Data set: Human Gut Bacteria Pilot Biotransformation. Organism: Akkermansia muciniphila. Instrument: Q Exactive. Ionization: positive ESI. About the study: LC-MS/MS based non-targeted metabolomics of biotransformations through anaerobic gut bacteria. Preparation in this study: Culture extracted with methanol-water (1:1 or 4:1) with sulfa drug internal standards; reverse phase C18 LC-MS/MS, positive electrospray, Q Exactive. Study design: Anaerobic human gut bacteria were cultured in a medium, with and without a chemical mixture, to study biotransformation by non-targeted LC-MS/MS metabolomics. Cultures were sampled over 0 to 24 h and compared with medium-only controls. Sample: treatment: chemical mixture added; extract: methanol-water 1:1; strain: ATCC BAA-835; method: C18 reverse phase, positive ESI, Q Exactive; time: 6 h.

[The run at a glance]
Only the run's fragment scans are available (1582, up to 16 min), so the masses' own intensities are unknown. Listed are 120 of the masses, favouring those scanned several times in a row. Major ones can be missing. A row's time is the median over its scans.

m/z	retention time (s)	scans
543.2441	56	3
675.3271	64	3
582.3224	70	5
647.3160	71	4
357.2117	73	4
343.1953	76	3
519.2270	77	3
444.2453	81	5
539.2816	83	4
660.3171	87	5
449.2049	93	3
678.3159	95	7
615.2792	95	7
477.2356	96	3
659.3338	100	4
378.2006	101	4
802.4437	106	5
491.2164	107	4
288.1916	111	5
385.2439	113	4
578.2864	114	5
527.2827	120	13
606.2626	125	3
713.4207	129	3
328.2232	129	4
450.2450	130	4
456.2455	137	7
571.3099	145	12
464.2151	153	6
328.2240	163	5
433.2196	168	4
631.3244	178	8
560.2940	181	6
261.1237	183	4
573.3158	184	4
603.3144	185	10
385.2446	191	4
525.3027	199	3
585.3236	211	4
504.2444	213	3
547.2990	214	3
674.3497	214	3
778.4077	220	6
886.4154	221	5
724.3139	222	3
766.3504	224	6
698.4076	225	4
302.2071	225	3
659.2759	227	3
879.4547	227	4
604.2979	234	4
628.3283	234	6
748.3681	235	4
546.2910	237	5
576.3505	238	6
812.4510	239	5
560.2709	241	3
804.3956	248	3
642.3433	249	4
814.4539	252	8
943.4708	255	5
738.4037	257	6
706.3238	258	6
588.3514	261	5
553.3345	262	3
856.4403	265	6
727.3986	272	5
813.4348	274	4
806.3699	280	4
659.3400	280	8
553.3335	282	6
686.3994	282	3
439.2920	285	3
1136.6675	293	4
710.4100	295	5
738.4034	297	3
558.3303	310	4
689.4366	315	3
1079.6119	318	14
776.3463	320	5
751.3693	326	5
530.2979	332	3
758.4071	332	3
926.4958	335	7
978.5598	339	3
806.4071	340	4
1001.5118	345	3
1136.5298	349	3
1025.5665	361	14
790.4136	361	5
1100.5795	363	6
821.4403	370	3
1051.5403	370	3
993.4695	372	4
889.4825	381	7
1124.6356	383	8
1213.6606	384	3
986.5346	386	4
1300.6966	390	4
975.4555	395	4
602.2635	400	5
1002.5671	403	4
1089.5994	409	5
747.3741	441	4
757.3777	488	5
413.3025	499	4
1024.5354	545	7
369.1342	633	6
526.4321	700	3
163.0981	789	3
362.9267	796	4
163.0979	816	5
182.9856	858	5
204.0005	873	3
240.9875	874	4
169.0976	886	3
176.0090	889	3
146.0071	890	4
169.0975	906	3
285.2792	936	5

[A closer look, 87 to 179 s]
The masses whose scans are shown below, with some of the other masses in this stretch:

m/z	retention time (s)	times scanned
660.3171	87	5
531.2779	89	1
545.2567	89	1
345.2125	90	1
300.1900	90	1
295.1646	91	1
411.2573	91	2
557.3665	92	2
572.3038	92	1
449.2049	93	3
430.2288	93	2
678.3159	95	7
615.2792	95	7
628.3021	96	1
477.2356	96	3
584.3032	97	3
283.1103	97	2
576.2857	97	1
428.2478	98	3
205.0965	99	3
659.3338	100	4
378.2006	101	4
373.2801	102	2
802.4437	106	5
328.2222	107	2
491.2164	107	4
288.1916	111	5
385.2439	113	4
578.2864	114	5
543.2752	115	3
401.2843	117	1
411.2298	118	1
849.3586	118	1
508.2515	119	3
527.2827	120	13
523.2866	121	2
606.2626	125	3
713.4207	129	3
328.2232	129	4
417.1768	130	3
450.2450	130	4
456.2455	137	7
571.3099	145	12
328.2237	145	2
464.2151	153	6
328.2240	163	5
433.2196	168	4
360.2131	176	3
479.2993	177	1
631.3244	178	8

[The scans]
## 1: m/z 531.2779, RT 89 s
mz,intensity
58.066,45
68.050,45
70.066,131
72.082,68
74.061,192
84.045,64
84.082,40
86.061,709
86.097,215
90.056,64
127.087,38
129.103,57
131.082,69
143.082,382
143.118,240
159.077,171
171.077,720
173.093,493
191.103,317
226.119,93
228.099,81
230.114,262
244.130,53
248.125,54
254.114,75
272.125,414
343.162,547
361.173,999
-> Likely formula C22H38N6O9 ([M+H]+, ion C22H39N6O9+). Estimated probability 0.98. Likely class: Carboxylic acids and derivatives.
Peak formulas, by exact mass: 58.066: C3H8N+; 68.050: C4H6N+; 70.066: C4H8N+; 72.082: C4H10N+; 74.061: C3H8NO+; 84.045: C4H6NO+; 86.061: C4H8NO+; 86.097: C5H12N+; 90.056: C3H8NO2+; 129.103: C6H13N2O+; 131.082: C5H11N2O2+; 143.082: C6H11N2O2+; 143.118: C7H15N2O+; 159.077: C6H11N2O3+; 171.077: C7H11N2O3+; 173.093: C7H13N2O3+; 191.103: C7H15N2O4+; 226.119: C10H16N3O3+; 228.099: C9H14N3O4+; 230.114: C9H16N3O4+; 244.130: C10H18N3O4+; 248.125: C9H18N3O5+; 254.114: C11H16N3O4+; 272.125: C11H18N3O5+; 343.162: C14H23N4O6+ (C8H16N2O3 lost); 361.173: C14H25N4O7+ (C8H14N2O2 lost)

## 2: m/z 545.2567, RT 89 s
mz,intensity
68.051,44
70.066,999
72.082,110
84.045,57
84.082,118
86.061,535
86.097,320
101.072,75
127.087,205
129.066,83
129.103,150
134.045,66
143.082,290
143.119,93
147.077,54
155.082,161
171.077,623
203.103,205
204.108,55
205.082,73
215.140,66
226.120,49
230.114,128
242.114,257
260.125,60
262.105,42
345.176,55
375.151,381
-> Likely formula C22H36N6O10 ([M+H]+, ion C22H37N6O10+). Estimated probability 0.89. Likely class: Carboxylic acids and derivatives. A better scan would help confirm this.
Peak formulas, by exact mass: 68.051: C4H6N+; 70.066: C4H8N+; 72.082: C4H10N+; 84.045: C4H6NO+; 84.082: C5H10N+; 86.061: C4H8NO+; 86.097: C5H12N+; 101.072: C4H9N2O+; 127.087: C6H11N2O+; 129.066: C5H9N2O2+; 129.103: C6H13N2O+; 134.045: C4H8NO4+; 143.082: C6H11N2O2+; 143.119: C7H15N2O+; 147.077: C5H11N2O3+; 155.082: C7H11N2O2+; 171.077: C7H11N2O3+; 205.082: C7H13N2O5+; 215.140: C10H19N2O3+; 226.120: C10H16N3O3+; 230.114: C9H16N3O4+; 242.114: C10H16N3O4+; 260.125: C10H18N3O5+; 262.105: C9H16N3O6+

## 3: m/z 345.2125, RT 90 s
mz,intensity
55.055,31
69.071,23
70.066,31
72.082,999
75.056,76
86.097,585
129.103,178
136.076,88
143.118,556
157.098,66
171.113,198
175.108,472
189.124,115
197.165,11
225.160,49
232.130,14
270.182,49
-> Likely formula C15H28N4O5 ([M+H]+, ion C15H29N4O5+). Estimated probability 1.00. Likely class: Polypeptides.
Peak formulas, by exact mass: 72.082: C4H10N+; 75.056: C2H7N2O+; 86.097: C5H12N+; 129.103: C6H13N2O+; 136.076: C8H10NO+; 143.118: C7H15N2O+; 157.098: C7H13N2O2+ (C8H16N2O3 lost); 171.113: C8H15N2O2+ (C7H14N2O3 lost); 175.108: C7H15N2O3+ (C8H14N2O2 lost); 189.124: C8H17N2O3+ (C7H12N2O2 lost); 225.160: C12H21N2O2+ (C3H8N2O3 lost); 270.182: C13H24N3O3+ (C2H5NO2 lost)
Possible structures for C15H28N4O5 [M+H]+ (probability): CCC(C)C(NC(=O)CN)C(=O)NC(C(=O)NCC(=O)O)C(C)C (in silico), p=0.07; CCC(C)C(N)C(=O)NCC(=O)NC(C(=O)NCC(=O)O)C(C)C (in silico), p=0.06; something else, p=0.87

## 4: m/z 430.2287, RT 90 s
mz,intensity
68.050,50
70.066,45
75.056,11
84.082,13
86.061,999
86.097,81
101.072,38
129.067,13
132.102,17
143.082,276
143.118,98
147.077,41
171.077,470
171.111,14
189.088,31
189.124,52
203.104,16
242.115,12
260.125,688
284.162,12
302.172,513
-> Likely formula C18H31N5O7 ([M+H]+, ion C18H32N5O7+). Estimated probability 1.00. Likely class: Carboxylic acids and derivatives.
Peak formulas, by exact mass: 68.050: C4H6N+; 70.066: C4H8N+; 86.061: C4H8NO+; 86.097: C5H12N+; 143.082: C6H11N2O2+; 143.118: C7H15N2O+; 147.077: C5H11N2O3+; 171.077: C7H11N2O3+; 189.124: C8H17N2O3+; 260.125: C10H18N3O5+ (C8H14N2O2 lost); 302.172: C13H24N3O5+ (C5H8N2O2 lost)
Possible structures for C18H31N5O7 [M+H]+ (probability): CC(C)CC(NC(=O)CN)C(=O)N1CC(O)CC1C(=O)NCC(=O)NC(C)C(=O)O (in silico), p=0.08; CCC(C)C(NC(=O)CN)C(=O)N1CC(O)CC1C(=O)NCC(=O)NC(C)C(=O)O (in silico), p=0.03; something else, p=0.89

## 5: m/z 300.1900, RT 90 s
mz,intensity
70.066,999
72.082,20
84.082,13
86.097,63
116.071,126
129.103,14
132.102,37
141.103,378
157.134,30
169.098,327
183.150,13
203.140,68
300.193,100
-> Likely formula C14H25N3O4 ([M+H]+, ion C14H26N3O4+). Estimated probability 0.97. Likely class: Carboxylic acids and derivatives.
Peak formulas, by exact mass: 70.066: C4H8N+; 86.097: C5H12N+; 116.071: C5H10NO2+ (C9H16N2O2 lost); 141.103: C7H13N2O+ (C7H13NO3 lost); 169.098: C8H13N2O2+ (C6H13NO2 lost); 203.140: C9H19N2O3+ (C5H7NO lost); 300.193: C14H26N3O4+ (precursor)
Possible structures for C14H25N3O4 [M+H]+ (probability): Ala-Ile-Pro, CCC(C)C(NC(=O)C(C)N)C(=O)N1CCCC1C(=O)O, p=0.21; Ala-Leu-Pro, CC(C)CC(NC(=O)C(C)N)C(=O)N1CCCC1C(=O)O, p=0.07; something else, p=0.72

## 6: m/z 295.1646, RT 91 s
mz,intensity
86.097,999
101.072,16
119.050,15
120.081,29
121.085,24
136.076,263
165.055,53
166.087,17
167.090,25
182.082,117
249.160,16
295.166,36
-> [M+H]+ of C15H22N2O4; a weak lead is H-Leu-Tyr-OH, CC(C)CC(N)C(=O)NC(Cc1ccc(O)cc1)C(=O)O or something close to it. Estimated probability 0.65. Likely class: Carboxylic acids and derivatives.
Peak formulas, by exact mass: 86.097: C5H12N+; 136.076: C8H10NO+ (C7H13NO3 lost); 165.055: C9H9O3+ (C6H14N2O lost); 182.082: C9H12NO3+ (C6H11NO lost); 295.166: C15H23N2O4+ (precursor)

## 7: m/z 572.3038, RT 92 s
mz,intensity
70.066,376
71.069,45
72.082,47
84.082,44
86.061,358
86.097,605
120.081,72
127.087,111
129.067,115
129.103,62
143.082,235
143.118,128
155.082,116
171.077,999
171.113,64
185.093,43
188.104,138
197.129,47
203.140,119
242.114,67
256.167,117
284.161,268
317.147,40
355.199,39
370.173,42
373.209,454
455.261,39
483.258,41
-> Best ion formula, uncertain: C24H42N7O9+. Another ion of the same compound would help confirm this. Estimated probability 0.88.
Peak formulas, by exact mass: 70.066: C4H8N+; 72.082: C4H10N+; 84.082: C5H10N+; 86.061: C4H8NO+; 86.097: C5H12N+; 120.081: C8H10N+; 127.087: C6H11N2O+; 129.067: C5H9N2O2+; 129.103: C6H13N2O+; 143.082: C6H11N2O2+; 143.118: C7H15N2O+; 155.082: C7H11N2O2+; 171.077: C7H11N2O3+; 171.113: C8H15N2O2+; 185.093: C8H13N2O3+; 188.104: C7H14N3O3+; 197.129: C10H17N2O2+; 203.140: C9H19N2O3+; 242.114: C10H16N3O4+; 256.167: C12H22N3O3+; 370.173: C15H24N5O6+; 373.209: C16H29N4O6+ (C8H13N3O3 lost); 483.258: C21H35N6O7+ (C3H7NO2 lost)

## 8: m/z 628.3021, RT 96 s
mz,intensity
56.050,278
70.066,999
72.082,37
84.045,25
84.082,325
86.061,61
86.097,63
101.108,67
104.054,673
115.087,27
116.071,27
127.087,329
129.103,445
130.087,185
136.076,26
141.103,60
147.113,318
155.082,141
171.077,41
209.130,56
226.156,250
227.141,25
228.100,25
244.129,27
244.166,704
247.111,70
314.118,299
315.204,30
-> Fragments with one fitting formula: 101.108 C5H13N2+, 86.097 C5H12N+, 86.061 C4H8NO+, 84.082 C5H10N+, 70.066 C4H8N+, 56.050 C3H6N+. Commonly read as 84.082 (lysine or pipecolate immonium), 70.066 (proline immonium), though other structures fit.

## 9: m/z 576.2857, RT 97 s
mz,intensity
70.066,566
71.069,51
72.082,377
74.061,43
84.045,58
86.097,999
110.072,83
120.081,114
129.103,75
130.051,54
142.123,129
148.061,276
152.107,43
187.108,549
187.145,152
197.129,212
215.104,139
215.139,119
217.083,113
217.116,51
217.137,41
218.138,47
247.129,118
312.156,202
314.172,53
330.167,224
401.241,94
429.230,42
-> Fragments with one fitting formula: 130.051 C5H8NO3+, 120.081 C8H10N+, 86.097 C5H12N+, 84.045 C4H6NO+, 72.082 C4H10N+, 70.066 C4H8N+. Commonly read as 86.097 (leucine or isoleucine immonium), 70.066 (proline immonium), though other structures fit.

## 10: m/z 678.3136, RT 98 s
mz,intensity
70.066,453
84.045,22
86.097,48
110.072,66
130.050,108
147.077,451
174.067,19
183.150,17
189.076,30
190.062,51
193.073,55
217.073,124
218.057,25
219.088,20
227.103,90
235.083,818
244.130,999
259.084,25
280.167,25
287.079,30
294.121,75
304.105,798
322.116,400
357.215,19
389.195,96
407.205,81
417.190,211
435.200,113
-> Fragments with one fitting formula: 130.050 C5H8NO3+, 70.066 C4H8N+. Commonly read as 70.066 (proline immonium), though other structures fit.

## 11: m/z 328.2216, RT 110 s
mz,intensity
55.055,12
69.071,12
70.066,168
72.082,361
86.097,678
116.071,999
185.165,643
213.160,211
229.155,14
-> Likely formula C16H29N3O4 ([M+H]+, ion C16H30N3O4+). Estimated probability 0.99. Likely class: Carboxylic acids and derivatives.
Peak formulas, by exact mass: 70.066: C4H8N+; 72.082: C4H10N+; 86.097: C5H12N+; 116.071: C5H10NO2+; 185.165: C10H21N2O+ (C6H9NO3 lost); 213.160: C11H21N2O2+ (C5H9NO2 lost)
Possible structures for C16H29N3O4 [M+H]+ (probability): Ile-Val-Pro, CCC(C)C(N)C(=O)NC(C(=O)N1CCCC1C(=O)O)C(C)C, p=0.10; Val-Ile-Pro, CCC(C)C(NC(=O)C(N)C(C)C)C(=O)N1CCCC1C(=O)O, p=0.08; Leu-Val-Pro, CC(C)CC(N)C(=O)NC(C(=O)N1CCCC1C(=O)O)C(C)C, p=0.06; Val-Leu-Pro, CC(C)CC(NC(=O)C(N)C(C)C)C(=O)N1CCCC1C(=O)O, p=0.04; something else, p=0.72

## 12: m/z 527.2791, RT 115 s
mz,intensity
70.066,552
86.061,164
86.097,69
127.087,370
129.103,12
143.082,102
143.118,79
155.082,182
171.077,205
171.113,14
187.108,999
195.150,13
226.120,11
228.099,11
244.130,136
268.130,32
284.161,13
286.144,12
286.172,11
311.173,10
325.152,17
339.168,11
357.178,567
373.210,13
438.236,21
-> Likely formula C23H38N6O8 ([M+H]+, ion C23H39N6O8+). Estimated probability 0.87.
Peak formulas, by exact mass: 70.066: C4H8N+; 86.061: C4H8NO+; 86.097: C5H12N+; 127.087: C6H11N2O+; 143.082: C6H11N2O2+; 143.118: C7H15N2O+; 155.082: C7H11N2O2+; 171.077: C7H11N2O3+; 187.108: C8H15N2O3+; 244.130: C10H18N3O4+; 357.178: C15H25N4O6+ (C8H14N2O2 lost)

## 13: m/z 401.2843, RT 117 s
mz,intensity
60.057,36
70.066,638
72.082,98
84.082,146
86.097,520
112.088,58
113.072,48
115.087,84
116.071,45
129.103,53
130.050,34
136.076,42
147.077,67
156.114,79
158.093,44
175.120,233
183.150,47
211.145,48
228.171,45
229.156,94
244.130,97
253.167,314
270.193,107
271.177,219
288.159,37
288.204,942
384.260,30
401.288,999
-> [M+H]+ of C18H36N6O4; a weak lead is Ile-Arg-Leu, CCC(C)C(N)C(=O)NC(CCCN=C(N)N)C(=O)NC(CC(C)C)C(=O)O or something close to it. Estimated probability 0.53. Likely class: Polypeptides.
Peak formulas, by exact mass: 70.066: C4H8N+; 72.082: C4H10N+; 84.082: C5H10N+; 86.097: C5H12N+; 112.088: C5H10N3+; 113.072: C5H9N2O+; 115.087: C5H11N2O+; 116.071: C5H10NO2+; 129.103: C6H13N2O+; 136.076: C8H10NO+; 147.077: C5H11N2O3+; 156.114: C7H14N3O+; 158.093: C6H12N3O2+; 175.120: C6H15N4O2+; 183.150: C10H19N2O+; 211.145: C11H19N2O2+ (C7H18N4O2 lost); 228.171: C11H22N3O2+ (C7H15N3O2 lost); 229.156: C11H21N2O3+ (C7H16N4O lost); 244.130: C10H18N3O4+ (C8H19N3 lost); 253.167: C12H21N4O2+ (C6H16N2O2 lost); 270.193: C12H24N5O2+ (C6H13NO2 lost); 271.177: C12H23N4O3+ (C6H14N2O lost); 288.204: C12H26N5O3+ (C6H11NO lost); 401.288: C18H37N6O4+ (precursor)

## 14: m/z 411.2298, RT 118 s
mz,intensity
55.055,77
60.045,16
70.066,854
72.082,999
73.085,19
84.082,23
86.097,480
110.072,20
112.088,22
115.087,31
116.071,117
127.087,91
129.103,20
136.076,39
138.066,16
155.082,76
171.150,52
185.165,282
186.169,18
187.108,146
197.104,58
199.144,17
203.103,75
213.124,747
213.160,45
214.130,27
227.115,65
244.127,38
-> Ranked ion formulas (unconfirmed): C24H31N2O4+ 0.15. Fragments with one fitting formula: 116.071 C5H10NO2+, 86.097 C5H12N+, 72.082 C4H10N+, 70.066 C4H8N+, 55.055 C4H7+. Commonly read as 86.097 (leucine or isoleucine immonium), 70.066 (proline immonium), though other structures fit.

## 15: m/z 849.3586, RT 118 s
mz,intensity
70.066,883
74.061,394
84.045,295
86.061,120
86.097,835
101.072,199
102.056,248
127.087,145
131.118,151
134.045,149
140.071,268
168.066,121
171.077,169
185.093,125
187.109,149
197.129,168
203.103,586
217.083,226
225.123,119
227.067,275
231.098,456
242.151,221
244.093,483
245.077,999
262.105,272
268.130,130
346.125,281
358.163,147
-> Fragments with one fitting formula: 102.056 C4H8NO2+, 101.072 C4H9N2O+, 86.097 C5H12N+, 86.061 C4H8NO+, 84.045 C4H6NO+, 74.061 C3H8NO+, 70.066 C4H8N+. Commonly read as 86.097 (leucine or isoleucine immonium), 84.045 (glutamate or glutamine fragment), 70.066 (proline immonium), though other structures fit.

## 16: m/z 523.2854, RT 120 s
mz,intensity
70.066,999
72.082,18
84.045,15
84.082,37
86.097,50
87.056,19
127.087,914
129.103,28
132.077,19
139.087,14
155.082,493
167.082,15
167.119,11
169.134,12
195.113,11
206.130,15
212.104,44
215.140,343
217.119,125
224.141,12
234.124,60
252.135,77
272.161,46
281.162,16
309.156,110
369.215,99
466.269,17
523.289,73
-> Likely formula C24H38N6O7 ([M+H]+, ion C24H39N6O7+). Estimated probability 0.88. Likely class: Polypeptides. A better scan would help confirm this.
Peak formulas, by exact mass: 70.066: C4H8N+; 86.097: C5H12N+; 127.087: C6H11N2O+; 155.082: C7H11N2O2+; 212.104: C9H14N3O3+; 215.140: C10H19N2O3+; 234.124: C12H16N3O2+; 252.135: C12H18N3O3+; 272.161: C12H22N3O4+; 309.156: C14H21N4O4+; 369.215: C17H29N4O5+ (C7H10N2O2 lost); 523.289: C24H39N6O7+ (precursor)
Possible structures for C24H38N6O7 [M+H]+ (probability): CC(C)C(NC(=O)C1CCCN1C(=O)CNC(=O)C1CCCN1C(=O)C1CCCN1C(=O)CN)C(=O)O (in silico), p=0.15; something else, p=0.85

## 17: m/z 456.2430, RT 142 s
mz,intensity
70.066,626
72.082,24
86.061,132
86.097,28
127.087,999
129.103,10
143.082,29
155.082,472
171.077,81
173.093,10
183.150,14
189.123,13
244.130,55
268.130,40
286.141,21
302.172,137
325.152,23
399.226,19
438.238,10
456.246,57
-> Likely formula C20H33N5O7 ([M+H]+, ion C20H34N5O7+). Estimated probability 0.89. Likely class: Polypeptides. A better scan would help confirm this.
Peak formulas, by exact mass: 70.066: C4H8N+; 86.061: C4H8NO+; 127.087: C6H11N2O+; 155.082: C7H11N2O2+; 171.077: C7H11N2O3+; 244.130: C10H18N3O4+; 302.172: C13H24N3O5+ (C7H10N2O2 lost); 456.246: C20H34N5O7+ (precursor)
Possible structures for C20H33N5O7 [M+H]+ (probability): CC(C)CC(NC(=O)CNC(=O)C1CC(O)CN1C(=O)C1CCCN1C(=O)CN)C(=O)O (in silico), p=0.08; CCC(C)C(NC(=O)CNC(=O)C1CC(O)CN1C(=O)C1CCCN1C(=O)CN)C(=O)O (in silico), p=0.03; something else, p=0.89

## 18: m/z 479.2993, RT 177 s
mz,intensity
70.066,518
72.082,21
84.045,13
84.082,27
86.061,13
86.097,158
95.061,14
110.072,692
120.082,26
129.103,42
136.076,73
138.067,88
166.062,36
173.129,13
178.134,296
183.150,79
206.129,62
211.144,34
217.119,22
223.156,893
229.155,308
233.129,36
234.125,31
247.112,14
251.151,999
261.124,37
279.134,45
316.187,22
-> Likely formula C23H38N6O5 ([M+H]+, ion C23H39N6O5+). Estimated probability 0.92. Likely class: Polypeptides. A better scan would help confirm this.
Peak formulas, by exact mass: 70.066: C4H8N+; 86.097: C5H12N+; 110.072: C5H8N3+; 129.103: C6H13N2O+; 136.076: C8H10NO+; 138.067: C6H8N3O+; 178.134: C10H16N3+; 183.150: C10H19N2O+; 206.129: C11H16N3O+; 229.155: C11H21N2O3+; 251.151: C12H19N4O2+; 279.134: C14H19N2O4+
Possible structures for C23H38N6O5 [M+H]+ (probability): CC(C)CC(NC(=O)C1CCCN1C(=O)C(CC(C)C)NC(=O)C(N)Cc1cnc[nH]1)C(=O)O (in silico), p=0.08; CCC(C)C(NC(=O)C1CCCN1C(=O)C(NC(=O)C(N)Cc1cnc[nH]1)C(C)CC)C(=O)O (in silico), p=0.03; CCC(C)C(NC(=O)C1CCCN1C(=O)C(CC(C)C)NC(=O)C(N)Cc1cnc[nH]1)C(=O)O (in silico), p=0.03; something else, p=0.86

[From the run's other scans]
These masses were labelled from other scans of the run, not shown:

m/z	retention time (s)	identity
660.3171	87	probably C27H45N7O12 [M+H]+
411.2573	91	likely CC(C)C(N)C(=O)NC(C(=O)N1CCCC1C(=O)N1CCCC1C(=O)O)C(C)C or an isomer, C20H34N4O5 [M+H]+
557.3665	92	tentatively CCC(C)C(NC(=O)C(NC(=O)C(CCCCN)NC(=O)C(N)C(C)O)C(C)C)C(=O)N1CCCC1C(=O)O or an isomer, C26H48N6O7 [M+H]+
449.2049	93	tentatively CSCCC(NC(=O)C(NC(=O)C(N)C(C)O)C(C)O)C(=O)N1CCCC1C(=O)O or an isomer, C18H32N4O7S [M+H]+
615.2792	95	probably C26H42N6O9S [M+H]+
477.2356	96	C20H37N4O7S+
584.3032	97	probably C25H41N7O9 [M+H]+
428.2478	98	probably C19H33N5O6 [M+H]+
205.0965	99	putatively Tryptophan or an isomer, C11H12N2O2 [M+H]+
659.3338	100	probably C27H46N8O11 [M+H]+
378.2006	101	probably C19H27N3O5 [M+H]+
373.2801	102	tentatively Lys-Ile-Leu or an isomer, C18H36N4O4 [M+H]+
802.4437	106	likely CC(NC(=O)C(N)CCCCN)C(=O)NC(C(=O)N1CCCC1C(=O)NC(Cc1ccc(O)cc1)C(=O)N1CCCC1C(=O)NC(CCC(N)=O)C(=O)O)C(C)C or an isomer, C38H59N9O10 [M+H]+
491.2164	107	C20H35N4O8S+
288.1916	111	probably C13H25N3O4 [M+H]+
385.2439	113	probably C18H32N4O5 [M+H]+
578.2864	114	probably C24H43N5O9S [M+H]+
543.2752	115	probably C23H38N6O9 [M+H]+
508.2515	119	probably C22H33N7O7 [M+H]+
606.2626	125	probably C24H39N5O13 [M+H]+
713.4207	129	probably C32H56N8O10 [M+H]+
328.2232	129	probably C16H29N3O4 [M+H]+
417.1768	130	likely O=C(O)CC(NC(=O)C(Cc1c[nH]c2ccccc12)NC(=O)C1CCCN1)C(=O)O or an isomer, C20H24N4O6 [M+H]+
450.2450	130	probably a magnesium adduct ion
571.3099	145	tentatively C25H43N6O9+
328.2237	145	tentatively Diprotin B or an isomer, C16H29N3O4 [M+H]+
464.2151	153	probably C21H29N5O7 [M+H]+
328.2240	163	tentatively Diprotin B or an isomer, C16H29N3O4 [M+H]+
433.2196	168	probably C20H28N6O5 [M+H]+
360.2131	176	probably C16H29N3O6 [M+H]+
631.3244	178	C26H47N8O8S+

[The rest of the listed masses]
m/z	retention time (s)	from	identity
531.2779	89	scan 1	probably C22H38N6O9 [M+H]+
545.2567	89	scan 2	probably C22H36N6O10 [M+H]+
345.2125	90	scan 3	probably C15H28N4O5 [M+H]+
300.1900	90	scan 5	probably C14H25N3O4 [M+H]+
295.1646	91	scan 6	tentatively H-Leu-Tyr-OH or an isomer, C15H22N2O4 [M+H]+
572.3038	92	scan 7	tentatively C24H42N7O9+
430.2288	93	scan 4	probably C18H31N5O7 [M+H]+
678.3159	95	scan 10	not assigned
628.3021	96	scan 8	not assigned
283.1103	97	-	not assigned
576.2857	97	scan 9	not assigned
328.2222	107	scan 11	probably C16H29N3O4 [M+H]+
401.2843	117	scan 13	tentatively Ile-Arg-Leu or an isomer, C18H36N6O4 [M+H]+
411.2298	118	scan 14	not assigned
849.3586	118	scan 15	not assigned
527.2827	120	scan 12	probably C23H38N6O8 [M+H]+
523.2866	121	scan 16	probably C24H38N6O7 [M+H]+
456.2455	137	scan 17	probably C20H33N5O7 [M+H]+
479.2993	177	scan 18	probably C23H38N6O5 [M+H]+